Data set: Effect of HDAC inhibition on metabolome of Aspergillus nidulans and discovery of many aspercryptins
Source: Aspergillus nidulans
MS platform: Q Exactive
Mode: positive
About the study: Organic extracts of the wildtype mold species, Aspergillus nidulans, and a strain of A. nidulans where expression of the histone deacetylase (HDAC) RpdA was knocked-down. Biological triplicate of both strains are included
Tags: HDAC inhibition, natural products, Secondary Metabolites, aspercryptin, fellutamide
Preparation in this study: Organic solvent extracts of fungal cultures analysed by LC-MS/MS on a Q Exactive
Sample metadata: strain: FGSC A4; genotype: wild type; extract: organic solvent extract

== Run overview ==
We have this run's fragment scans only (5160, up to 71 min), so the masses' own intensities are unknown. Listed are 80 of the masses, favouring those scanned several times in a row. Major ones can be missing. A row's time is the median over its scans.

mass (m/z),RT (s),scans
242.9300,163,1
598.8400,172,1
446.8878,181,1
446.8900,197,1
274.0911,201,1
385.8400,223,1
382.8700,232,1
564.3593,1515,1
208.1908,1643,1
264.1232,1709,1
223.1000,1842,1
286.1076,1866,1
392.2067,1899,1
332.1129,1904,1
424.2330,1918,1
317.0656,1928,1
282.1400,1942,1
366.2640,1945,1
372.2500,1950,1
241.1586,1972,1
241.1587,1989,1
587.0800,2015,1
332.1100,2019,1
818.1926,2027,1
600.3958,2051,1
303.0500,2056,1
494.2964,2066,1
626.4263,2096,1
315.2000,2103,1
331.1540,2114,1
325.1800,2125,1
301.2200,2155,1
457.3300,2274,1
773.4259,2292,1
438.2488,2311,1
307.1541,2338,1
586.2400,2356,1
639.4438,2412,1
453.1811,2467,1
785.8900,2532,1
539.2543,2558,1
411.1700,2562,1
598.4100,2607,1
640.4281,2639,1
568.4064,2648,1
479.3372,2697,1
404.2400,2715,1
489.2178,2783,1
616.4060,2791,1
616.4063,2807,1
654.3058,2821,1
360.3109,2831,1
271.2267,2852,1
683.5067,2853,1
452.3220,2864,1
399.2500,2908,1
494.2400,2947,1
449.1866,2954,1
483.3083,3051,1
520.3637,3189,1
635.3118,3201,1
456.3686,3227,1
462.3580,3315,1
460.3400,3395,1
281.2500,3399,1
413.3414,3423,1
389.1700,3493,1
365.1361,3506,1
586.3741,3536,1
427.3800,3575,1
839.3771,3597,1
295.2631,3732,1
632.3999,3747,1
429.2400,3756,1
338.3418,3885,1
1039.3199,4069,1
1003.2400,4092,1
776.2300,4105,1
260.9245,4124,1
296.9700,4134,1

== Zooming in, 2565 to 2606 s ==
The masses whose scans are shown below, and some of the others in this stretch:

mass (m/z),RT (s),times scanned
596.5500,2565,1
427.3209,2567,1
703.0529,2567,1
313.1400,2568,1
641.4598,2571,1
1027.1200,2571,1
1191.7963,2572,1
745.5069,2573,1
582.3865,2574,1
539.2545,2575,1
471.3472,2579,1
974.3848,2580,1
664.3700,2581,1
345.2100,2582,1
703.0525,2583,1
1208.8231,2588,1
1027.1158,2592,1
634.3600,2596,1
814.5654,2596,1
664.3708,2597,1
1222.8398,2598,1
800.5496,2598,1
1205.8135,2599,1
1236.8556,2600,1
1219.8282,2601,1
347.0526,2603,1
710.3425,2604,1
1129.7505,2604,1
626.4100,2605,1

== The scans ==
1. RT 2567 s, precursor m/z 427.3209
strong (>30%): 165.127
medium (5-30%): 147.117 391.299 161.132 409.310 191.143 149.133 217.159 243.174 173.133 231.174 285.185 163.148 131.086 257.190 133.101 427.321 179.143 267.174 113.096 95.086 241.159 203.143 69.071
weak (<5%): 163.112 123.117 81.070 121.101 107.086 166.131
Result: Composition C28H43O3+; not identified further.
Assigned peaks: m/z 427.321 precursor; m/z 409.310 C28H41O2+; m/z 391.299 C28H39O+; m/z 285.185 C19H25O2+; m/z 267.174 C19H23O+; m/z 257.190 C18H25O+; m/z 243.174 C17H23O+; m/z 241.159 C17H21O+; m/z 231.174 C16H23O+; m/z 217.159 C15H21O+; m/z 203.143 C14H19O+; m/z 191.143 C13H19O+; m/z 179.143 C12H19O+; m/z 173.133 C13H17+; m/z 165.127 C11H17O+; m/z 163.148 C12H19+; m/z 163.112 C11H15O+; m/z 161.132 C12H17+; m/z 149.133 C11H17+; m/z 147.117 C11H15+; m/z 133.101 C10H13+; m/z 131.086 C10H11+; m/z 123.117 C9H15+; m/z 121.101 C9H13+; m/z 113.096 C7H13O+; m/z 107.086 C8H11+; m/z 95.086 C7H11+; m/z 81.070 C6H9+; m/z 69.071 C5H9+

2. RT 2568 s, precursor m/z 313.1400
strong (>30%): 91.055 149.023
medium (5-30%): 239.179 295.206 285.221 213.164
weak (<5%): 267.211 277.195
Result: Small ions: 91.055 C7H7+. Ranked ion formulas (unconfirmed): C14H21N2O6+, score 0.21.

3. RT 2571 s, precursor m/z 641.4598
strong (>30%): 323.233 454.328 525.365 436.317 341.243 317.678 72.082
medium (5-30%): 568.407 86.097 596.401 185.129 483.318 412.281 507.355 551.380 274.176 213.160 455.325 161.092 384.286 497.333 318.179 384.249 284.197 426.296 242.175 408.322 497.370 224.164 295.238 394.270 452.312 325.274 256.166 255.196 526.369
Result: Ion C32H61N6O7+, likely [M+NH4]+ of C32H57N5O7; structure open.
Assigned peaks: m/z 596.401 C30H54N5O7+; m/z 568.407 C29H54N5O6+; m/z 551.380 C29H51N4O6+; m/z 525.365 C27H49N4O6+; m/z 507.355 C27H47N4O5+; m/z 497.370 C26H49N4O5+; m/z 497.333 C25H45N4O6+; m/z 483.318 C24H43N4O6+; m/z 455.325 C23H43N4O5+; m/z 394.270 C21H36N3O4+; m/z 341.243 C18H33N2O4+; m/z 325.274 C20H37O3+; m/z 284.197 C14H26N3O3+; m/z 274.176 C12H24N3O4+; m/z 256.166 C12H22N3O3+; m/z 255.196 C15H27O3+; m/z 242.175 C13H24NO3+; m/z 224.164 C13H22NO2+; m/z 213.160 C11H21N2O2+; m/z 185.129 C9H17N2O2+; m/z 161.092 C6H13N2O3+; m/z 86.097 C5H12N+; m/z 72.082 C4H10N+

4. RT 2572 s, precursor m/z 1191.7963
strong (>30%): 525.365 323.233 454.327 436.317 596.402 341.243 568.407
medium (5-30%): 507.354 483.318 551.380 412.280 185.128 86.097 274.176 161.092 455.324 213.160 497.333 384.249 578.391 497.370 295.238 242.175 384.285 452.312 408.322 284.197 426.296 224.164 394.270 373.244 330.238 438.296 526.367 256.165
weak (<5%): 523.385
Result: Composition C60H107N10O14+; not identified further. Likely class: Peptidomimetics.
Assigned peaks: m/z 256.165 C12H22N3O3+; m/z 242.175 C13H24NO3+; m/z 224.164 C13H22NO2+; m/z 213.160 C11H21N2O2+; m/z 185.128 C9H17N2O2+; m/z 161.092 C6H13N2O3+; m/z 86.097 C5H12N+

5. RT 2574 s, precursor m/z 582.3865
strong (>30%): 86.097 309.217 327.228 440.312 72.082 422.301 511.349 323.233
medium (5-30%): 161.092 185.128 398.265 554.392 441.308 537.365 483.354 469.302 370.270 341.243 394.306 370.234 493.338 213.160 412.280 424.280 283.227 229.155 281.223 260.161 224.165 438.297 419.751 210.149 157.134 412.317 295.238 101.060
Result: Ion C29H52N5O7+, likely [M+H]+ of C29H51N5O7; structure open. Likely class: Peptidomimetics.
Assigned peaks: m/z 554.392 C28H52N5O6+; m/z 537.365 C28H49N4O6+; m/z 511.349 C26H47N4O6+; m/z 493.338 C26H45N4O5+; m/z 483.354 C25H47N4O5+; m/z 469.302 C23H41N4O6+; m/z 441.308 C22H41N4O5+; m/z 440.312 C23H42N3O5+; m/z 438.297 C23H40N3O5+; m/z 424.280 C22H38N3O5+; m/z 422.301 C23H40N3O4+; m/z 412.317 C22H42N3O4+; m/z 412.280 C21H38N3O5+; m/z 398.265 C20H36N3O5+; m/z 394.306 C22H40N3O3+; m/z 370.270 C19H36N3O4+; m/z 370.234 C18H32N3O5+; m/z 309.217 C17H29N2O3+; m/z 295.238 C17H31N2O2+; m/z 283.227 C17H31O3+; m/z 281.223 C16H29N2O2+; m/z 260.161 C11H22N3O4+; m/z 229.155 C11H21N2O3+; m/z 224.165 C13H22NO2+; m/z 213.160 C11H21N2O2+; m/z 210.149 C12H20NO2+; m/z 185.128 C9H17N2O2+; m/z 161.092 C6H13N2O3+; m/z 157.134 C8H17N2O+; m/z 101.060 C5H9O2+; m/z 86.097 C5H12N+; m/z 72.082 C4H10N+

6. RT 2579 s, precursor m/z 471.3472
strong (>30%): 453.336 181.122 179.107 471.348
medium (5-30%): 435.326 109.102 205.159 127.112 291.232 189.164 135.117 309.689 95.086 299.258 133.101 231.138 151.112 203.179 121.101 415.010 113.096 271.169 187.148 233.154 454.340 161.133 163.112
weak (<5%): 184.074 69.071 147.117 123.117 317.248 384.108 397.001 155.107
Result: Composition C30H47O4+; not identified further.
Assigned peaks: m/z 471.348 precursor; m/z 453.336 C30H45O3+; m/z 435.326 C30H43O2+; m/z 317.248 C21H33O2+; m/z 299.258 C18H35O3+; m/z 291.232 C19H31O2+; m/z 271.169 C18H23O2+; m/z 233.154 C15H21O2+; m/z 231.138 C15H19O2+; m/z 205.159 C14H21O+; m/z 203.179 C15H23+; m/z 189.164 C14H21+; m/z 187.148 C14H19+; m/z 181.122 C11H17O2+; m/z 179.107 C11H15O2+; m/z 163.112 C11H15O+; m/z 161.133 C12H17+; m/z 155.107 C9H15O2+; m/z 151.112 C10H15O+; m/z 147.117 C11H15+; m/z 135.117 C10H15+; m/z 133.101 C10H13+; m/z 127.112 C8H15O+; m/z 123.117 C9H15+; m/z 121.101 C9H13+; m/z 113.096 C7H13O+; m/z 109.102 C8H13+; m/z 95.086 C7H11+; m/z 69.071 C5H9+

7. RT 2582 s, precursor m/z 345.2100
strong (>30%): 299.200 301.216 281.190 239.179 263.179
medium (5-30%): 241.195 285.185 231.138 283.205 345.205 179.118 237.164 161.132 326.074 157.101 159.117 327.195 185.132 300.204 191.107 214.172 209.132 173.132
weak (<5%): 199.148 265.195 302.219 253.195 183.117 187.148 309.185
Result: Small ions: 173.132 C13H17+, 161.132 C12H17+, 159.117 C12H15+, 157.101 C12H13+.

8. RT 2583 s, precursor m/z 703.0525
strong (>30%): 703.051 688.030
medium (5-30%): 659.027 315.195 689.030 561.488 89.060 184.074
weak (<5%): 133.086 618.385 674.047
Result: Small ions: 133.086 C6H13O3+, 89.060 C4H9O2+.

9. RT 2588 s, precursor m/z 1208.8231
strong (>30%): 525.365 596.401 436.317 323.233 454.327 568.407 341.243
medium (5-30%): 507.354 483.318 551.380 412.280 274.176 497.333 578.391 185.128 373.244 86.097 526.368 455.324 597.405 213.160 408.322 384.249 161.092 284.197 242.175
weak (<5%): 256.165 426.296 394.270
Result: Ion C60H110N11O14+, likely [2M+NH4]+ of C30H53N5O7; structure open. Likely class: Peptidomimetics. Another ion of the same compound would help confirm this.
Assigned peaks: m/z 274.176 C12H24N3O4+; m/z 256.165 C12H22N3O3+; m/z 242.175 C13H24NO3+; m/z 213.160 C11H21N2O2+; m/z 185.128 C9H17N2O2+; m/z 161.092 C6H13N2O3+; m/z 86.097 C5H12N+

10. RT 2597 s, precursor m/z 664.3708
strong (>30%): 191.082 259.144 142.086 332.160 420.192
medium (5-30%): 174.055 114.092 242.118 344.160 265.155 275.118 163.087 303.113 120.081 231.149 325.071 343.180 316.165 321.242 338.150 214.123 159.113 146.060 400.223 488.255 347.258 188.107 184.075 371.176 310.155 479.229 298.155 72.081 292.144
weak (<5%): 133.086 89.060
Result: Small ions: 120.081 C8H10N+, 114.092 C6H12NO+, 72.081 C4H10N+.

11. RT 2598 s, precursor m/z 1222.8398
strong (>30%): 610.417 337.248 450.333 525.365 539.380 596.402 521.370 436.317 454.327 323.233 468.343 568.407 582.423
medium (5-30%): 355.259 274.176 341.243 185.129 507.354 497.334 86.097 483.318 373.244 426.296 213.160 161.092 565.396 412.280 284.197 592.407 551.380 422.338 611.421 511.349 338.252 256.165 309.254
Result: Small ions: 161.092 C6H13N2O3+, 86.097 C5H12N+.

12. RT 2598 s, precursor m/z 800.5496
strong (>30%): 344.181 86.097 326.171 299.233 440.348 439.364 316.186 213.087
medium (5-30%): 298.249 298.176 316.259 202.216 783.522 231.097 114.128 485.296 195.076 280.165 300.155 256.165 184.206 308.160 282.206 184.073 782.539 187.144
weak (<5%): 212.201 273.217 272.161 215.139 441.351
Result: Small ions: 114.128 C7H16N+, 86.097 C5H12N+.

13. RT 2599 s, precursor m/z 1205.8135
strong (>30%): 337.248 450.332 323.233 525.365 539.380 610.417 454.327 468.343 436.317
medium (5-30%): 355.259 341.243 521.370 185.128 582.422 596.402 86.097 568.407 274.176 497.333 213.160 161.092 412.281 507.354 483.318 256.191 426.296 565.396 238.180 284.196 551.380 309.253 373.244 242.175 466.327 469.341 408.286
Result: Small ions: 161.092 C6H13N2O3+, 86.097 C5H12N+.

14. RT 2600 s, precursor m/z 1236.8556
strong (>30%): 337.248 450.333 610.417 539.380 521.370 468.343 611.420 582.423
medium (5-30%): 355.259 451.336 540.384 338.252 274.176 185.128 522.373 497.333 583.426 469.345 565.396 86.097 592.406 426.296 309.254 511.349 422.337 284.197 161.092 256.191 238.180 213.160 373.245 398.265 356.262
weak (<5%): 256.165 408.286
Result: Composition C62H114N11O14+; not identified further. Another ion of the same compound would help confirm this.

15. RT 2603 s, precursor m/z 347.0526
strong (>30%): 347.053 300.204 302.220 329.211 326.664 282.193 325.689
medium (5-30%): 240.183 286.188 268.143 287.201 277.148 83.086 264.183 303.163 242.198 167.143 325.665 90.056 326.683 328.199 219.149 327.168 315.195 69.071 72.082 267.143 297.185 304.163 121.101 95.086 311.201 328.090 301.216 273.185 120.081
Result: Small ions: 121.101 C9H13+, 120.081 C8H10N+, 95.086 C7H11+, 90.056 C3H8NO2+, 83.086 C6H11+, 72.082 C4H10N+, 69.071 C5H9+.

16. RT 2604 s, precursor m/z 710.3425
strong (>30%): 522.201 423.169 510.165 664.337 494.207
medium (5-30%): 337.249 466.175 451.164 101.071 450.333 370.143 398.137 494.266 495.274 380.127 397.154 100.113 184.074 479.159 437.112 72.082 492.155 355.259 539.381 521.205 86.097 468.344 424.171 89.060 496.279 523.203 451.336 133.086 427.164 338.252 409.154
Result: Neutral losses: CH2O2 to 664.337. Small ions: 133.086 C6H13O3+, 101.071 C4H9N2O+, 100.113 C6H14N+, 89.060 C4H9O2+, 86.097 C5H12N+, 72.082 C4H10N+.

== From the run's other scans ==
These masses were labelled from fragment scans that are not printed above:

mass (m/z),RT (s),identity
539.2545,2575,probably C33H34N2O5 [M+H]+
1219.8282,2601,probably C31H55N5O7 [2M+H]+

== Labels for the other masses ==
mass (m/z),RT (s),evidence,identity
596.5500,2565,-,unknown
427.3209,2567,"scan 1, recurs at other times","C28H43O3+ (perhaps background, or a peak's tail)"
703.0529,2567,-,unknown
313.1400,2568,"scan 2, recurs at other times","unknown (perhaps background, or a peak's tail)"
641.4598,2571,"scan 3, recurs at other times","probably C32H57N5O7 [M+NH4]+ (perhaps background, or a peak's tail)"
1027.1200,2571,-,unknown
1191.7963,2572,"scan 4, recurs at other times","C60H107N10O14+ (perhaps background, or a peak's tail)"
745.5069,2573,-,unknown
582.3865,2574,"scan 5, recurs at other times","probably C29H51N5O7 [M+H]+ (perhaps background, or a peak's tail)"
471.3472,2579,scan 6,C30H47O4+
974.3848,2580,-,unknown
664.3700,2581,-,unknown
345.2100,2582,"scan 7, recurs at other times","unknown (perhaps background, or a peak's tail)"
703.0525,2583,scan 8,unknown
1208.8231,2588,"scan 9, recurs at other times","probably C30H53N5O7 [2M+NH4]+ (perhaps background, or a peak's tail)"
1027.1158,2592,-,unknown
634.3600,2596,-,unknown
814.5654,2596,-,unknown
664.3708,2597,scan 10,unknown
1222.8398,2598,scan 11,unknown
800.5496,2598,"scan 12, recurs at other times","unknown (perhaps background, or a peak's tail)"
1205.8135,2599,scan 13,unknown
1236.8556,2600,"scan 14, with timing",probably [2M+NH4]+ of the molecule that gives 1219.8282 (C31H55N5O7)
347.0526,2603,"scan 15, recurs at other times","unknown (perhaps background, or a peak's tail)"
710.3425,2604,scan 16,unknown
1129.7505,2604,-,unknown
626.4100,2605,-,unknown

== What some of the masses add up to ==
- At 2601 s, 2 masses probably come from one molecule, C31H55N5O7: 1219.8282 [2M+H]+ and 1236.8556 [2M+NH4]+.